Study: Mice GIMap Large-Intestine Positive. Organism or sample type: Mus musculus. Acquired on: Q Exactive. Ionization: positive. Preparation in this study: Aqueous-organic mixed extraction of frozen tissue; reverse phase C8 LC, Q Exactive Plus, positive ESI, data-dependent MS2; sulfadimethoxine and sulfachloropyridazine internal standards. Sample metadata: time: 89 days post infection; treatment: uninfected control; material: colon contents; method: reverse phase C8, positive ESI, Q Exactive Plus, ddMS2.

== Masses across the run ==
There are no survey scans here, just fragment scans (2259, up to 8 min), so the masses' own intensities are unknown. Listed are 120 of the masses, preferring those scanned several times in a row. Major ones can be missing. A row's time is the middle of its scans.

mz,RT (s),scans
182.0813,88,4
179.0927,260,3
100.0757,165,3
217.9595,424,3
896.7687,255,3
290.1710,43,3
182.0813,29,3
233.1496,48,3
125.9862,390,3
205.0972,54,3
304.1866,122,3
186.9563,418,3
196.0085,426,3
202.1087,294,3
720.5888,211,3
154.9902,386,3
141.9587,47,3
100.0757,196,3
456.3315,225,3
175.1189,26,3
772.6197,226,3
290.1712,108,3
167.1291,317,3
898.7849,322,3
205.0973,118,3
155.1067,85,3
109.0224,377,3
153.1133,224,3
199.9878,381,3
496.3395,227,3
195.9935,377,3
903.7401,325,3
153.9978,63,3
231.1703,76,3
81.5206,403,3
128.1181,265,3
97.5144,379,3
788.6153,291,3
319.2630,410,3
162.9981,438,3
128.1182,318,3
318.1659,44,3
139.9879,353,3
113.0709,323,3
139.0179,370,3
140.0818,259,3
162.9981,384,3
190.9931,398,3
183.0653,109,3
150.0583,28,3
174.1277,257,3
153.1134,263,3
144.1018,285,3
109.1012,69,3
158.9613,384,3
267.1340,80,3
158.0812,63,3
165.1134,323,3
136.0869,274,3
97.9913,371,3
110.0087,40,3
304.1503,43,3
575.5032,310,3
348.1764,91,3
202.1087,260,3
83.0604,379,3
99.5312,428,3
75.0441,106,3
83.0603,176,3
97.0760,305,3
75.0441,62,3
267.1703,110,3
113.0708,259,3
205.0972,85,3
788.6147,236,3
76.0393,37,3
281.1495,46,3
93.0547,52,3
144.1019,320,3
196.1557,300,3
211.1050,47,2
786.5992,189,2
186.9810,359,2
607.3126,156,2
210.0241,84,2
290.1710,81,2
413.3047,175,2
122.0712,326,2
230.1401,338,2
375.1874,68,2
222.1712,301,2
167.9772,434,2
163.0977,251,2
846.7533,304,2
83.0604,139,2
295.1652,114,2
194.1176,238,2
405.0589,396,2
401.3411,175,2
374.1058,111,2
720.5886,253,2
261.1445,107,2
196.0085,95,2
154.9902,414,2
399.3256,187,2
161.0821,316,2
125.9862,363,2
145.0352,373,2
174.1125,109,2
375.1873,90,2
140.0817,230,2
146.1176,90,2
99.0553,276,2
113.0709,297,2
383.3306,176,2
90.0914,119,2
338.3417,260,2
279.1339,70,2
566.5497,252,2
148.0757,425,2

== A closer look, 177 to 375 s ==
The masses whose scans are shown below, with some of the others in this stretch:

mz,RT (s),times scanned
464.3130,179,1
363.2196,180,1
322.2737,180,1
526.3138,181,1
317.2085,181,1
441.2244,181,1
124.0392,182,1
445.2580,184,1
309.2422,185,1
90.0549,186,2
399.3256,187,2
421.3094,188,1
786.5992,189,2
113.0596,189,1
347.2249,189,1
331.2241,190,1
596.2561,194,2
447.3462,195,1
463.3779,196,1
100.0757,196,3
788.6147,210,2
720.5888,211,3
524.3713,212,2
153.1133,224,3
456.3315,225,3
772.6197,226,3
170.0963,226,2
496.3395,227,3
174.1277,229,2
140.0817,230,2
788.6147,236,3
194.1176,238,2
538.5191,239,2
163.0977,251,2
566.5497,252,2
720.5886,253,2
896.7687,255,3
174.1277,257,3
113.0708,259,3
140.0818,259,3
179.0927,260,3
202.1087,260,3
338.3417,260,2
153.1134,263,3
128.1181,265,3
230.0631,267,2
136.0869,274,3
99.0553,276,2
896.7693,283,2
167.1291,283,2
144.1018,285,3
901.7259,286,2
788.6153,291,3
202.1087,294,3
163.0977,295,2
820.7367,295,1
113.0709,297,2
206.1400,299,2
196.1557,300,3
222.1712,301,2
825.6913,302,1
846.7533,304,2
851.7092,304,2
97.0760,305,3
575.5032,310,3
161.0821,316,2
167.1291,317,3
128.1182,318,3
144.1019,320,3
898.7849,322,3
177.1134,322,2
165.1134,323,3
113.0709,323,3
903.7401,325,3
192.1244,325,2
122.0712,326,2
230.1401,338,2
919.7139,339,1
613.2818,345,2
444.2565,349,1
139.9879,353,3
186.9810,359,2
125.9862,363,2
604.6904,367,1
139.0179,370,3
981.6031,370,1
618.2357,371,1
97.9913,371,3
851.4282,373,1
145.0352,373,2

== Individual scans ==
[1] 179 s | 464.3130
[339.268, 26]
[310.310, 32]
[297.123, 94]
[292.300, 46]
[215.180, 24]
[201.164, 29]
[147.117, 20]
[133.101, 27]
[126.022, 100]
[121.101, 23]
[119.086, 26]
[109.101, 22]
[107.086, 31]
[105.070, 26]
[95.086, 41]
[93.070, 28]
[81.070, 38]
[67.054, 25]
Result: A weak lead: LPE O-18:2, C23H46NO6P, [M+H]+. Confidence 0.54.
Peaks: 310.310 = C20H40NO+ | 292.300 = C20H38N+ | 215.180 = C16H23+ | 201.164 = C15H21+ | 147.117 = C11H15+ | 133.101 = C10H13+ | 121.101 = C9H13+ | 119.086 = C9H11+ | 109.101 = C8H13+ | 107.086 = C8H11+ | 105.070 = C8H9+ | 95.086 = C7H11+ | 93.070 = C7H9+ | 81.070 = C6H9+ | 67.054 = C5H7+

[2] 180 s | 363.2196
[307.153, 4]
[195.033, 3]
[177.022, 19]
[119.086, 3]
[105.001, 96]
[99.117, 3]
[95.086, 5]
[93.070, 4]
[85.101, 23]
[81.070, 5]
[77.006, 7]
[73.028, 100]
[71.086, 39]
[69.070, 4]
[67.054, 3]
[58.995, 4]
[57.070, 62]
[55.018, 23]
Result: Best ion formula, uncertain: C18H35O5S+. Confidence 0.80.
Peaks: 177.022 = C6H9O4S+ | 105.001 = C3H5O2S+ | 95.086 = C7H11+ | 85.101 = C6H13+ | 81.070 = C6H9+ | 77.006 = C2H5OS+ | 73.028 = C3H5O2+ | 71.086 = C5H11+ | 69.070 = C5H9+ | 57.070 = C4H9+ | 55.018 = C3H3O+
Ranked candidates for C18H34O5S [M+H]+: CCCCCCCCCCCCOC(=O)CCS(=O)CCC(=O)O (in silico): 0.17 | not listed: 0.83

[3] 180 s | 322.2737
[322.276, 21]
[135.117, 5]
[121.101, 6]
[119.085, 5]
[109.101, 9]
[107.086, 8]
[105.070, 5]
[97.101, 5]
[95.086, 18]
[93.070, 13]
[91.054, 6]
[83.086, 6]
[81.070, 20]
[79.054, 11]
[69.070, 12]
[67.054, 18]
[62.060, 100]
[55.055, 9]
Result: A weak lead: NAE 18:3, C20H35NO2, [M+H]+. Confidence 0.97.
Peaks: 322.276 = C20H36NO2+ (precursor) | 135.117 = C10H15+ | 121.101 = C9H13+ | 119.085 = C9H11+ | 109.101 = C8H13+ | 107.086 = C8H11+ | 105.070 = C8H9+ | 97.101 = C7H13+ | 95.086 = C7H11+ | 93.070 = C7H9+ | 91.054 = C7H7+ | 83.086 = C6H11+ | 81.070 = C6H9+ | 79.054 = C6H7+ | 69.070 = C5H9+ | 67.054 = C5H7+ | 62.060 = C2H8NO+ | 55.055 = C4H7+

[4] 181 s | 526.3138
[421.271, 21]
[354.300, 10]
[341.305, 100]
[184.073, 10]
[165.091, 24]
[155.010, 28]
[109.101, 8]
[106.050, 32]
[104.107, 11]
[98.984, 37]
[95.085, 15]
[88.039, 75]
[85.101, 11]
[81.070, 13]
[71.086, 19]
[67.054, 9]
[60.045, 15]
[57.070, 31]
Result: A weak lead: LPS 18:0, C24H48NO9P, [M+H]+. Confidence 0.69.
Peaks: 421.271 = C21H42O6P+ | 354.300 = C21H40NO3+ | 341.305 = C21H41O3+ | 184.073 = C5H15NO4P+ | 165.091 = C10H13O2+ | 155.010 = C3H8O5P+ | 109.101 = C8H13+ | 106.050 = C3H8NO3+ | 104.107 = C5H14NO+ | 98.984 = H4O4P+ | 95.085 = C7H11+ | 88.039 = C3H6NO2+ | 85.101 = C6H13+ | 81.070 = C6H9+ | 71.086 = C5H11+ | 67.054 = C5H7+ | 60.045 = C2H6NO+ | 57.070 = C4H9+

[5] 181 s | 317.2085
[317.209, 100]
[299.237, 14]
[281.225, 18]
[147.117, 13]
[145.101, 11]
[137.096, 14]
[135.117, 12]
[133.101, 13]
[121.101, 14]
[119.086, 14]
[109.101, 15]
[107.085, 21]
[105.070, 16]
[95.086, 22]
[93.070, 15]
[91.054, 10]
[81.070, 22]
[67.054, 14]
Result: Fragments with one fitting formula: 147.117 C11H15+, 137.096 C9H13O+, 135.117 C10H15+, 133.101 C10H13+, 121.101 C9H13+, 119.086 C9H11+, 109.101 C8H13+, 107.085 C8H11+, 105.070 C8H9+, 95.086 C7H11+, 93.070 C7H9+, 91.054 C7H7+, 81.070 C6H9+, 67.054 C5H7+. Often a marker: 91.054 (benzyl or tropylium); isomers are possible. No formula scored well. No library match.

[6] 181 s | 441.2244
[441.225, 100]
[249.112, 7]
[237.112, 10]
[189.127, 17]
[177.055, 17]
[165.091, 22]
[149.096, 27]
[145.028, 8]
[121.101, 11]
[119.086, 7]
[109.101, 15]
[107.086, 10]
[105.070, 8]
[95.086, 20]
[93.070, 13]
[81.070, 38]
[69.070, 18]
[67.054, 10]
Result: Ion C24H34NaO6+, likely [M+Na]+ of C24H34O6; structure open. Confidence 0.80. Likely class: Prenol lipids. This ion alone may not settle the call.
Peaks: 441.225 = C24H34NaO6+ (precursor) | 249.112 = C14H17O4+ | 237.112 = C13H17O4+ | 189.127 = C13H17O+ | 177.055 = C10H9O3+ | 165.091 = C10H13O2+ | 149.096 = C10H13O+ | 145.028 = C9H5O2+ | 121.101 = C9H13+ | 119.086 = C9H11+ | 109.101 = C8H13+ | 107.086 = C8H11+ | 105.070 = C8H9+ | 95.086 = C7H11+ | 93.070 = C7H9+ | 81.070 = C6H9+ | 69.070 = C5H9+ | 67.054 = C5H7+

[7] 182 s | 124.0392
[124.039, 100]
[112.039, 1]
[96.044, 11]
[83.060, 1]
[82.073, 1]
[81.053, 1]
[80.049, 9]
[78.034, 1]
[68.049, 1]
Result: [M+H]+ of C6H5NO2; probably nicotinic acid, O=C(O)c1cccnc1 or a near isomer. Confidence 0.74. Likely class: Pyridines and derivatives.
Peaks: 124.039 = C6H6NO2+ (precursor) | 96.044 = C5H6NO+ (loss of CO) | 80.049 = C5H6N+ (loss of CO2) | 78.034 = C5H4N+ (loss of CH2O2) | 68.049 = C4H6N+ (loss of C2O2)
Ranked candidates for C6H5NO2 [M+H]+: nicotinic acid, O=C(O)c1cccnc1: 0.38 | Isonicotinic acid, O=C(O)c1ccncc1: 0.07 | 1,4-dihydrofuro[3,4-b]pyrrol-6-one, O=C1OCc2cc[nH]c21: 0.03 | not listed: 0.52

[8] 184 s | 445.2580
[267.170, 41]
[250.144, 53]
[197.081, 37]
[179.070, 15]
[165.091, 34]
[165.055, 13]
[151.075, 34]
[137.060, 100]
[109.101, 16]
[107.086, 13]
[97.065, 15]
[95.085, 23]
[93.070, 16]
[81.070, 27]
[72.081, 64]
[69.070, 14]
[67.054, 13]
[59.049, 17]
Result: The ion is C26H37O6+. A better scan would help confirm this. Confidence 0.92.
Peaks: 197.081 = C10H13O4+ | 179.070 = C10H11O3+ | 165.091 = C10H13O2+ | 165.055 = C9H9O3+ | 151.075 = C9H11O2+ | 137.060 = C8H9O2+ | 109.101 = C8H13+ | 107.086 = C8H11+ | 97.065 = C6H9O+ | 95.085 = C7H11+ | 93.070 = C7H9+ | 81.070 = C6H9+ | 69.070 = C5H9+ | 67.054 = C5H7+ | 59.049 = C3H7O+

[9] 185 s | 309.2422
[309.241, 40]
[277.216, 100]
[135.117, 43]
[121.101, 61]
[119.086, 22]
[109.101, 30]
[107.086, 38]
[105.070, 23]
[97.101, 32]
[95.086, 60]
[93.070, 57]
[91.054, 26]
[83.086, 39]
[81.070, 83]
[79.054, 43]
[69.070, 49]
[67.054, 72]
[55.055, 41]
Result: A weak lead: FA 18:3;O methyl ester, C19H32O3, [M+H]+. Confidence 0.63.
Peaks: 309.241 = C19H33O3+ (precursor) | 277.216 = C18H29O2+ (loss of CH4O) | 135.117 = C10H15+ | 121.101 = C9H13+ | 119.086 = C9H11+ | 109.101 = C8H13+ | 107.086 = C8H11+ | 105.070 = C8H9+ | 97.101 = C7H13+ | 95.086 = C7H11+ | 93.070 = C7H9+ | 91.054 = C7H7+ | 83.086 = C6H11+ | 81.070 = C6H9+ | 79.054 = C6H7+ | 69.070 = C5H9+ | 67.054 = C5H7+ | 55.055 = C4H7+

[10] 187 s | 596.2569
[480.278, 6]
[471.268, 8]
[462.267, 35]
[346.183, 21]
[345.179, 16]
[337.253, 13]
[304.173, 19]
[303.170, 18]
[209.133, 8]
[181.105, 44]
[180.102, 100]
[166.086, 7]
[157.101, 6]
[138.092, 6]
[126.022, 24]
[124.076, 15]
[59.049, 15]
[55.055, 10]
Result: Tentatively 3-Sulfocholyltaurine, CC(CCC(=O)NCCS(=O)(=O)O)C1CCC2C3C(O)CC4CC(OS(=O)(=O)O)CCC4(C)C3CC(O)C12C or a related isomer (C26H45NO10S2, [M+H]+). Confidence 0.52. Likely class: Steroids and steroid derivatives.
Peaks: 337.253 = C24H33O+ | 304.173 = C18H26NOS+ | 209.133 = C16H17+ | 180.102 = C10H14NO2+ | 166.086 = C9H12NO2+ | 157.101 = C12H13+ | 138.092 = C8H12NO+ | 126.022 = C2H8NO3S+ | 124.076 = C7H10NO+ | 59.049 = C3H7O+ | 55.055 = C4H7+
Ranked candidates for C26H45NO10S2 [M+H]+: 3-Sulfocholyltaurine, CC(CCC(=O)NCCS(=O)(=O)O)C1CCC2C3C(O)CC4CC(OS(=O)(=O)O)CCC4(C)C3CC(O)C12C: 0.16 | CC(CCC(=O)NCCS(=O)(=O)O)C1CCC2C3C(OS(=O)(=O)O)CC4CC(O)CCC4(C)C3CC(O)C12C: 0.10 | CC(CCC(=O)NCCS(=O)(=O)O)C1CCC2C3C(OS(=O)(=O)O)C(O)C4CC(O)CCC4(C)C3CCC12C: 0.04 | not listed: 0.70

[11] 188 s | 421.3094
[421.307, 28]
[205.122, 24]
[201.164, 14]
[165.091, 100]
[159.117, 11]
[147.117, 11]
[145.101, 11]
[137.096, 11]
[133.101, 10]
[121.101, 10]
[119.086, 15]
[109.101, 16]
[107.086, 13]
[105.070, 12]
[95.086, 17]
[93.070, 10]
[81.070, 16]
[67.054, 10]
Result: Best ion formula, uncertain: C29H41O2+. Confidence 0.76.
Peaks: 421.307 = C29H41O2+ (precursor) | 205.122 = C13H17O2+ | 201.164 = C15H21+ | 165.091 = C10H13O2+ | 159.117 = C12H15+ | 147.117 = C11H15+ | 145.101 = C11H13+ | 137.096 = C9H13O+ | 133.101 = C10H13+ | 121.101 = C9H13+ | 119.086 = C9H11+ | 109.101 = C8H13+ | 107.086 = C8H11+ | 105.070 = C8H9+ | 95.086 = C7H11+ | 93.070 = C7H9+ | 81.070 = C6H9+ | 67.054 = C5H7+
Ranked candidates: CC(C)=CCCC(C)=CC=CC(C)=CC=CC1(C)CCc2c(C)c(O)c(C)c(C)c2O1 as [M+H]+: 0.19 | COc1cc(C)c(OC)c(CC=C(C)CC(O)C=C(C)CCC=C(C)C(O)CC=C(C)C)c1 as [M+H-2H2O]+ (in silico): 0.05 | CC(=CCCC(C)=CCCC1(C)CCc2c(C)c(O)c(C)c(C)c2O1)CCC=C(CO)CO as [M+H-2H2O]+: 0.03 | not listed: 0.73

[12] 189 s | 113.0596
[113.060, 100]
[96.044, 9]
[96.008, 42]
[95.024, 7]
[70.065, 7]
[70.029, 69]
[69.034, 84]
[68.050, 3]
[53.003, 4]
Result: The ion is C6H9O2+.

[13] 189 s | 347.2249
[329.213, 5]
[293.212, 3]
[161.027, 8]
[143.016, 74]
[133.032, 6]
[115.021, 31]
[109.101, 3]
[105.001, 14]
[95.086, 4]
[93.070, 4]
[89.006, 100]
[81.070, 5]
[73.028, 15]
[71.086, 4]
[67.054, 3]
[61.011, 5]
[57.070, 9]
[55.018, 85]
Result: Tentatively 3-(3-dodecoxy-3-oxopropyl)sulfanylpropanoic acid, CCCCCCCCCCCCOC(=O)CCSCCC(=O)O or a related isomer (C18H34O4S, [M+H]+). Confidence 0.65. Likely class: Carboxylic acids and derivatives.
Peaks: 161.027 = C6H9O3S+ | 143.016 = C6H7O2S+ | 133.032 = C5H9O2S+ | 115.021 = C5H7OS+ | 105.001 = C3H5O2S+ | 95.086 = C7H11+ | 89.006 = C3H5OS+ | 81.070 = C6H9+ | 73.028 = C3H5O2+ | 71.086 = C5H11+ | 61.011 = C2H5S+ | 57.070 = C4H9+ | 55.018 = C3H3O+

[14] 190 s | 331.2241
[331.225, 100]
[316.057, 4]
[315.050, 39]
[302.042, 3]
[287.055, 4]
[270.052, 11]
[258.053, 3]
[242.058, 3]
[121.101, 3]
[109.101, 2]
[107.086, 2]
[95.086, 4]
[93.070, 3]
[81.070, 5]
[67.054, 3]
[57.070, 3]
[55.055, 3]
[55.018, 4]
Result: Elutes with scan 9, and together they fit one molecule, C19H32O3, as [M+H]+ there and [M+Na]+ here. So this ion is probably C19H32NaO3+.

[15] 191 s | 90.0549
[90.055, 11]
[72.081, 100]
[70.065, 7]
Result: The ion is C3H8NO2+. Some main peaks are unassigned, so the spectrum may be mixed.

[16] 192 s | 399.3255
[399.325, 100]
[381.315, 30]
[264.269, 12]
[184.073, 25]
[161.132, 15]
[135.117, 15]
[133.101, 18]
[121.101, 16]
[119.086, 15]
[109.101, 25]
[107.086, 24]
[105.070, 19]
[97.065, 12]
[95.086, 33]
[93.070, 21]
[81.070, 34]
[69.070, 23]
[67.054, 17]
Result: Neutral losses: H2O to 381.315. Fragments with one fitting formula: 161.132 C12H17+, 135.117 C10H15+, 133.101 C10H13+, 121.101 C9H13+, 119.086 C9H11+, 109.101 C8H13+, 107.086 C8H11+, 105.070 C8H9+, 97.065 C6H9O+, 95.086 C7H11+, 93.070 C7H9+, 81.070 C6H9+, 69.070 C5H9+, 67.054 C5H7+. No formula scored well. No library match.

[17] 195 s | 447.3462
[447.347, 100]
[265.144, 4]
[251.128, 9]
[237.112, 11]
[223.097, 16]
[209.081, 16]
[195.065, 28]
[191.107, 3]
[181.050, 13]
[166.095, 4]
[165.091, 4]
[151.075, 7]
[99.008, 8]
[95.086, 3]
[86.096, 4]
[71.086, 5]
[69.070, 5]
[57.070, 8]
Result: Fragments with one fitting formula: 99.008 C4H3O3+, 95.086 C7H11+, 86.096 C5H12N+, 71.086 C5H11+, 69.070 C5H9+, 57.070 C4H9+. No formula scored well. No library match.

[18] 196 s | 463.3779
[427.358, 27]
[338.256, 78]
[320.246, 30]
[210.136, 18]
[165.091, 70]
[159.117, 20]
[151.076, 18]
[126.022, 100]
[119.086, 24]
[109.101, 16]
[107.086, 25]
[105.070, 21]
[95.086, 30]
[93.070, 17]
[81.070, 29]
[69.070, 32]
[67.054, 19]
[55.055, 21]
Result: Neutral losses: 2 H2O to 427.358. Fragments with one fitting formula: 159.117 C12H15+, 151.076 C9H11O2+, 119.086 C9H11+, 109.101 C8H13+, 107.086 C8H11+, 105.070 C8H9+, 95.086 C7H11+, 93.070 C7H9+, 81.070 C6H9+, 69.070 C5H9+, 67.054 C5H7+, 55.055 C4H7+. No formula scored well. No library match.

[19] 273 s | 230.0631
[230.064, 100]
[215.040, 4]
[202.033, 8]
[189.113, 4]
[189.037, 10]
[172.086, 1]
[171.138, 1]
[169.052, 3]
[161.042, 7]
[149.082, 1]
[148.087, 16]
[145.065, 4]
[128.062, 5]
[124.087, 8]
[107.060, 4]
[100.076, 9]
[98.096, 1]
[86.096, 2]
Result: Best ion formula, uncertain: C13H12NOS+. The call may need more than this one scan.

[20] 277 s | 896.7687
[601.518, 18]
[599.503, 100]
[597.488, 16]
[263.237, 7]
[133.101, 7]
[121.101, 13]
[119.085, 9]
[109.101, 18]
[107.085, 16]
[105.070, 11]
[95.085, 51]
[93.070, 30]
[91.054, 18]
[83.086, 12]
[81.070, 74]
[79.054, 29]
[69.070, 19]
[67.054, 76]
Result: triacylglycerol; TG 54:6; C57H98O6; [M+NH4]+. Only the total of carbons and double bonds is known.
Peaks: 601.518 = C39H69O4+ | 599.503 = C39H67O4+ | 597.488 = C39H65O4+ | 263.237 = C18H31O+ | 133.101 = C10H13+ | 121.101 = C9H13+ | 119.085 = C9H11+ | 109.101 = C8H13+ | 107.085 = C8H11+ | 105.070 = C8H9+ | 95.085 = C7H11+ | 93.070 = C7H9+ | 91.054 = C7H7+ | 83.086 = C6H11+ | 81.070 = C6H9+ | 79.054 = C6H7+ | 69.070 = C5H9+ | 67.054 = C5H7+

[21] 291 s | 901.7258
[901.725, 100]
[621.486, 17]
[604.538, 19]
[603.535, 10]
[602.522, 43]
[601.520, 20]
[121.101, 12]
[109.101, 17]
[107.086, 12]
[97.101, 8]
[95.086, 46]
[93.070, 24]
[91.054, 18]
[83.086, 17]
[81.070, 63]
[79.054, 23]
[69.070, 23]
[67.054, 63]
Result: This mass peaks at the same time as that of scan 20, and the two masses fit one molecule, C57H98O6, as [M+NH4]+ there and [M+Na]+ here. The ion is then C57H98NaO6+.
Peaks: 901.725 = C57H98NaO6+ (precursor) | 601.520 = C39H69O4+ | 121.101 = C9H13+ | 109.101 = C8H13+ | 107.086 = C8H11+ | 97.101 = C7H13+ | 95.086 = C7H11+ | 93.070 = C7H9+ | 91.054 = C7H7+ | 83.086 = C6H11+ | 81.070 = C6H9+ | 79.054 = C6H7+ | 69.070 = C5H9+ | 67.054 = C5H7+

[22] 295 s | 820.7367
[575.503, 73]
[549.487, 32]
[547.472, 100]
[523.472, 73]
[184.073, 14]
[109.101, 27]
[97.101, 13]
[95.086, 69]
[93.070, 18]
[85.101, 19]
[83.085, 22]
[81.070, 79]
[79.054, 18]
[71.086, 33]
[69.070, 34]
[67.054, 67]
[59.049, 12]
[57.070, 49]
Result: Level 3: TG 48:2 | C51H94O6 | [M+NH4]+. Sum composition; the individual chains are not resolved.
Peaks: 575.503 = C37H67O4+ | 549.487 = C35H65O4+ | 547.472 = C35H63O4+ | 523.472 = C33H63O4+ | 109.101 = C8H13+ | 97.101 = C7H13+ | 95.086 = C7H11+ | 93.070 = C7H9+ | 85.101 = C6H13+ | 83.085 = C6H11+ | 81.070 = C6H9+ | 79.054 = C6H7+ | 71.086 = C5H11+ | 69.070 = C5H9+ | 67.054 = C5H7+ | 59.049 = C3H7O+ | 57.070 = C4H9+

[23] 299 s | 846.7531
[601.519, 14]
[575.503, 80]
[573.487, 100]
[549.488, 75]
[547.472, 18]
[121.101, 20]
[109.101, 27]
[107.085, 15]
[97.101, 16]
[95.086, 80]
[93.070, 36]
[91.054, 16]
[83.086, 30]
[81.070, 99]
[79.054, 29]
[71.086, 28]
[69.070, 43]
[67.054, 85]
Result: triacylglycerol; TG 50:3; C53H96O6; [M+NH4]+. Only the total of carbons and double bonds is known.
Peaks: 601.519 = C39H69O4+ | 575.503 = C37H67O4+ | 573.487 = C37H65O4+ | 549.488 = C35H65O4+ | 547.472 = C35H63O4+ | 121.101 = C9H13+ | 109.101 = C8H13+ | 107.085 = C8H11+ | 97.101 = C7H13+ | 95.086 = C7H11+ | 93.070 = C7H9+ | 91.054 = C7H7+ | 83.086 = C6H11+ | 81.070 = C6H9+ | 79.054 = C6H7+ | 71.086 = C5H11+ | 69.070 = C5H9+ | 67.054 = C5H7+

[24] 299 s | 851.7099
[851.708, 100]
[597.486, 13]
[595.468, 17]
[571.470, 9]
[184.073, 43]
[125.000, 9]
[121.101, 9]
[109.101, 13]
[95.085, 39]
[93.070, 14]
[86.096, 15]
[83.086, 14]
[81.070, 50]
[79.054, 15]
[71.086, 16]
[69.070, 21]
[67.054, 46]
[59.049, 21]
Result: Elutes with scan 23, and the two masses fit one molecule, C53H96O6, as [M+NH4]+ there and [M+Na]+ here. Without that clue: Fragments with one fitting formula: 121.101 C9H13+, 109.101 C8H13+, 95.085 C7H11+, 93.070 C7H9+, 86.096 C5H12N+, 83.086 C6H11+, 81.070 C6H9+, 79.054 C6H7+, 71.086 C5H11+, 69.070 C5H9+, 67.054 C5H7+, 59.049 C3H7O+. No formula scored well. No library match.

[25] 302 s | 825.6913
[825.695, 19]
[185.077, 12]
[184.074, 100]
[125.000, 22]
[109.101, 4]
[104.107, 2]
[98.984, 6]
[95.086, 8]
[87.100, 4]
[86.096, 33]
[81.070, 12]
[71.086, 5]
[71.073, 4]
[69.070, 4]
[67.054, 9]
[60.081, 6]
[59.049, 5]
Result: Fragments with one fitting formula: 95.086 C7H11+, 86.096 C5H12N+, 81.070 C6H9+, 67.054 C5H7+, 60.081 C3H10N+, 59.049 C3H7O+. No formula scored well. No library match.

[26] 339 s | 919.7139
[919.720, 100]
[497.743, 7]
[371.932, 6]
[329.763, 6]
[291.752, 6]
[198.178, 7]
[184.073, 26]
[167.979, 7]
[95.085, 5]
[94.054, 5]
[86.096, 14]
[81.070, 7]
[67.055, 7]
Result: Fragments with one fitting formula: 95.085 C7H11+, 86.096 C5H12N+, 81.070 C6H9+, 67.055 C5H7+. No formula scored well. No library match.

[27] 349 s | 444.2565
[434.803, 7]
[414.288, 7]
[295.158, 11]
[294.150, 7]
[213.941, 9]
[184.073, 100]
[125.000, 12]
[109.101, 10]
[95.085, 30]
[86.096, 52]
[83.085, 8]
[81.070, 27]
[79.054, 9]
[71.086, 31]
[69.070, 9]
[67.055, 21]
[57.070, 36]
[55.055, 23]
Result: Fragments with one fitting formula: 109.101 C8H13+, 95.085 C7H11+, 86.096 C5H12N+, 83.085 C6H11+, 81.070 C6H9+, 79.054 C6H7+, 71.086 C5H11+, 69.070 C5H9+, 67.055 C5H7+, 57.070 C4H9+, 55.055 C4H7+. Candidate ion formulas, none certain: C20H39NNaO8+, score 0.20. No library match.

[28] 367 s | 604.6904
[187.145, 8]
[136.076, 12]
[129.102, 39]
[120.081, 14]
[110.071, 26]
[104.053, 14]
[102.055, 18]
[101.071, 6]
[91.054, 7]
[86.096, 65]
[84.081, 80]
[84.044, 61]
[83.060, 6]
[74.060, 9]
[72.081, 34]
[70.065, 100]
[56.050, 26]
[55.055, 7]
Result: Fragments with one fitting formula: 136.076 C8H10NO+, 129.102 C6H13N2O+, 120.081 C8H10N+, 110.071 C5H8N3+, 102.055 C4H8NO2+, 101.071 C4H9N2O+, 91.054 C7H7+, 86.096 C5H12N+, 84.081 C5H10N+, 84.044 C4H6NO+, 83.060 C4H7N2+, 74.060 C3H8NO+, 72.081 C4H10N+, 70.065 C4H8N+, 56.050 C3H6N+, 55.055 C4H7+. Often a marker: 110.071 (histidine immonium), 86.096 (leucine or isoleucine immonium), 84.081 (lysine or pipecolate immonium); isomers are possible. No formula scored well. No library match.

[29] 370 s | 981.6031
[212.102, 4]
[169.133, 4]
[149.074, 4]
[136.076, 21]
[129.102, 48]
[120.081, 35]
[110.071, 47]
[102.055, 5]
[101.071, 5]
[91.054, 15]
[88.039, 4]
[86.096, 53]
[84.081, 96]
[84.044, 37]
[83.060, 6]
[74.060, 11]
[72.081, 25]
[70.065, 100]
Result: Fragments with one fitting formula: 136.076 C8H10NO+, 129.102 C6H13N2O+, 120.081 C8H10N+, 110.071 C5H8N3+, 101.071 C4H9N2O+, 91.054 C7H7+, 86.096 C5H12N+, 84.081 C5H10N+, 84.044 C4H6NO+, 83.060 C4H7N2+, 74.060 C3H8NO+, 72.081 C4H10N+, 70.065 C4H8N+. Often a marker: 136.076 (tyrosine immonium), 120.081 (phenylalanine immonium), 110.071 (histidine immonium); isomers are possible. No formula scored well. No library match.

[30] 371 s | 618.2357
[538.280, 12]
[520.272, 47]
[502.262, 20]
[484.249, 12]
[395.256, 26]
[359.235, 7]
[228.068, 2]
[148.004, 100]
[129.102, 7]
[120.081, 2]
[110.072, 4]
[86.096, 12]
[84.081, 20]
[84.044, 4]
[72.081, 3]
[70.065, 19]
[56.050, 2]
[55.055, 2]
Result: Tentatively 3-Sulfocholyltaurine, CC(CCC(=O)NCCS(=O)(=O)O)C1CCC2C3C(O)CC4CC(OS(=O)(=O)O)CCC4(C)C3CC(O)C12C or a related isomer (C26H45NO10S2, [M+Na]+). Confidence 0.51. Likely class: Steroids and steroid derivatives.
Peaks: 538.280 = C26H45NNaO7S+ (loss of SO3) | 520.272 = C26H43NNaO6S+ (loss of H2O4S) | 484.249 = C25H40O7S+• | 86.096 = C5H12N+ | 84.081 = C5H10N+ | 70.065 = C4H8N+
Ranked candidates for C26H45NO10S2 [M+Na]+: 3-Sulfocholyltaurine, CC(CCC(=O)NCCS(=O)(=O)O)C1CCC2C3C(O)CC4CC(OS(=O)(=O)O)CCC4(C)C3CC(O)C12C: 0.10 | CC(CCC(=O)NCCS(=O)(=O)O)C1CCC2C3C(OS(=O)(=O)O)CC4CC(O)CCC4(C)C3CC(O)C12C: 0.09 | CC(CCC(=O)NCCS(=O)(=O)O)C1CCC2C3C(OS(=O)(=O)O)C(O)C4CC(O)CCC4(C)C3CCC12C: 0.07 | not listed: 0.74

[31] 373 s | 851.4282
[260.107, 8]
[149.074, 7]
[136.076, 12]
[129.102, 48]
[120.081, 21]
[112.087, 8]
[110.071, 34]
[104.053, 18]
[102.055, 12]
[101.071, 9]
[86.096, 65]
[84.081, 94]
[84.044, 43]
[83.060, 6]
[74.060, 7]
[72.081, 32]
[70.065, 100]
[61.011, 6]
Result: Fragments with one fitting formula: 136.076 C8H10NO+, 129.102 C6H13N2O+, 120.081 C8H10N+, 112.087 C5H10N3+, 110.071 C5H8N3+, 102.055 C4H8NO2+, 101.071 C4H9N2O+, 86.096 C5H12N+, 84.081 C5H10N+, 84.044 C4H6NO+, 83.060 C4H7N2+, 74.060 C3H8NO+, 72.081 C4H10N+, 70.065 C4H8N+. Often a marker: 120.081 (phenylalanine immonium), 110.071 (histidine immonium), 86.096 (leucine or isoleucine immonium); isomers are possible. No formula scored well. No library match.

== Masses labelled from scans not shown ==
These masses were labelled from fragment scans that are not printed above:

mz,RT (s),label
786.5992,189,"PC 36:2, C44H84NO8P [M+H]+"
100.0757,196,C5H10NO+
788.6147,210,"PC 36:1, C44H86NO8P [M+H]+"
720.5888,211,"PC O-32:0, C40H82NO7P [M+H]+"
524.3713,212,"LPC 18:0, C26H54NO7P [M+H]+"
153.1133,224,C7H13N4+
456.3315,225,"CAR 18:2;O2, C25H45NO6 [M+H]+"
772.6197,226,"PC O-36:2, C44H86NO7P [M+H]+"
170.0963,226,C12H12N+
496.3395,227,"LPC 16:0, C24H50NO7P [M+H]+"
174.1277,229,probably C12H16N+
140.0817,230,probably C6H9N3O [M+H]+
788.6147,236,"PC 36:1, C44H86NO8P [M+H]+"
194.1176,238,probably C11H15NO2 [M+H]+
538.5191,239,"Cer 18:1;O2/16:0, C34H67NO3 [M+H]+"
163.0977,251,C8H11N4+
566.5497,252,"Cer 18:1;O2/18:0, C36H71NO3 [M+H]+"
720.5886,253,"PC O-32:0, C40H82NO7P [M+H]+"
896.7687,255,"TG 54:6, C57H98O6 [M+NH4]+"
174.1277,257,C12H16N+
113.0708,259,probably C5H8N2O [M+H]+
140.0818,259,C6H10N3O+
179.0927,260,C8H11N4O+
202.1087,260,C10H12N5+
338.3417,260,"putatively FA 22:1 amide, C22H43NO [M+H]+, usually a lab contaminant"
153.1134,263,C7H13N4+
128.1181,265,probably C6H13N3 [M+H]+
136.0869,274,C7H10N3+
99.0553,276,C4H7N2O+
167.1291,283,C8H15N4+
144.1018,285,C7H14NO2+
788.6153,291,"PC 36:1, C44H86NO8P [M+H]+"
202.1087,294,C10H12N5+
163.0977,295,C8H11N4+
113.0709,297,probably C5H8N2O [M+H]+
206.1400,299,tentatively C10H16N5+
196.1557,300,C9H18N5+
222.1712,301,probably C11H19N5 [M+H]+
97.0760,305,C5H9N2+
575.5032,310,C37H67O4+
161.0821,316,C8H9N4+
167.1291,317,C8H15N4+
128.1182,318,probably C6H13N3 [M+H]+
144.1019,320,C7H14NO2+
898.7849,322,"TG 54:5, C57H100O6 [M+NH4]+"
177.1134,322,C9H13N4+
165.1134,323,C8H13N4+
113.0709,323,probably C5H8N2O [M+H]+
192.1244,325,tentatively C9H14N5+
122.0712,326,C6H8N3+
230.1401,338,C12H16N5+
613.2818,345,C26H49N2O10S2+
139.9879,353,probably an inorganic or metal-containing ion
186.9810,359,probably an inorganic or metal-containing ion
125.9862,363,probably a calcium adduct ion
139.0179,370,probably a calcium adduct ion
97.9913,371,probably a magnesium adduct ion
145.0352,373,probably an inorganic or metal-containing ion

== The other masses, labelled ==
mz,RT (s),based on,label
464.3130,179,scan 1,"tentatively LPE O-18:2, C23H46NO6P [M+H]+"
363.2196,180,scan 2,tentatively C18H35O5S+
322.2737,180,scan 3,"tentatively NAE 18:3, C20H35NO2 [M+H]+"
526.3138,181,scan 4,"tentatively LPS 18:0, C24H48NO9P [M+H]+"
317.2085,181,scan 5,unassigned
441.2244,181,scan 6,probably C24H34O6 [M+Na]+
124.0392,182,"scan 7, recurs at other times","likely nicotinic acid or an isomer, C6H5NO2 [M+H]+ (perhaps background, or a peak's tail)"
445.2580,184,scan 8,probably C26H37O6+
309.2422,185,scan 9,"tentatively FA 18:3;O methyl ester, C19H32O3 [M+H]+"
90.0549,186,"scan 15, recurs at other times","probably C3H8NO2+ (the spectrum may be mixed) (perhaps background, or a peak's tail)"
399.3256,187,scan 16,unassigned
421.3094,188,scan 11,tentatively C29H41O2+
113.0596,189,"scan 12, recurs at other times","probably C6H9O2+ (perhaps background, or a peak's tail)"
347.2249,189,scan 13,"tentatively 3-(3-dodecoxy-3-oxopropyl)sulfanylpropanoic acid or an isomer, C18H34O4S [M+H]+, usually a lab contaminant"
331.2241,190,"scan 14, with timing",probably [M+Na]+ of the molecule that gives 309.2422 (tentatively FA 18:3;O methyl ester)
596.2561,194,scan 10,"tentatively 3-Sulfocholyltaurine or an isomer, C26H45NO10S2 [M+H]+"
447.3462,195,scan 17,unassigned
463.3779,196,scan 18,unassigned
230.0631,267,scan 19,tentatively C13H12NOS+
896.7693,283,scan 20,"TG 54:6, C57H98O6 [M+NH4]+"
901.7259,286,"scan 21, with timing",probably [M+Na]+ of the molecule that gives 896.7693 (TG 54:6)
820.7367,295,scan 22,"TG 48:2, C51H94O6 [M+NH4]+"
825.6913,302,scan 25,unassigned
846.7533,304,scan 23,"TG 50:3, C53H96O6 [M+NH4]+"
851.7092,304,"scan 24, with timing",probably [M+Na]+ of the molecule that gives 846.7533 (TG 50:3)
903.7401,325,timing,probably [M+Na]+ of the molecule that gives 898.7849 (TG 54:5)
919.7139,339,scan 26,unassigned
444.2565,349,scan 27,unassigned
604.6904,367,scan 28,unassigned
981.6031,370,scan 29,unassigned
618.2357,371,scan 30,"tentatively 3-Sulfocholyltaurine or an isomer, C26H45NO10S2 [M+Na]+"
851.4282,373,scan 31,unassigned

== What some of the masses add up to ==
- At 185 s, 2 masses probably come from one molecule, tentatively FA 18:3;O methyl ester (C19H32O3): 309.2422 [M+H]+ and 331.2241 [M+Na]+.
- At 283 s, 2 masses probably come from one molecule, TG 54:6 (C57H98O6): 896.7693 [M+NH4]+ and 901.7259 [M+Na]+.
- At 304 s, 2 masses probably come from one molecule, TG 50:3 (C53H96O6): 846.7533 [M+NH4]+ and 851.7092 [M+Na]+.
- At 322 s, 2 masses probably come from one molecule, TG 54:5 (C57H100O6): 898.7849 [M+NH4]+ and 903.7401 [M+Na]+.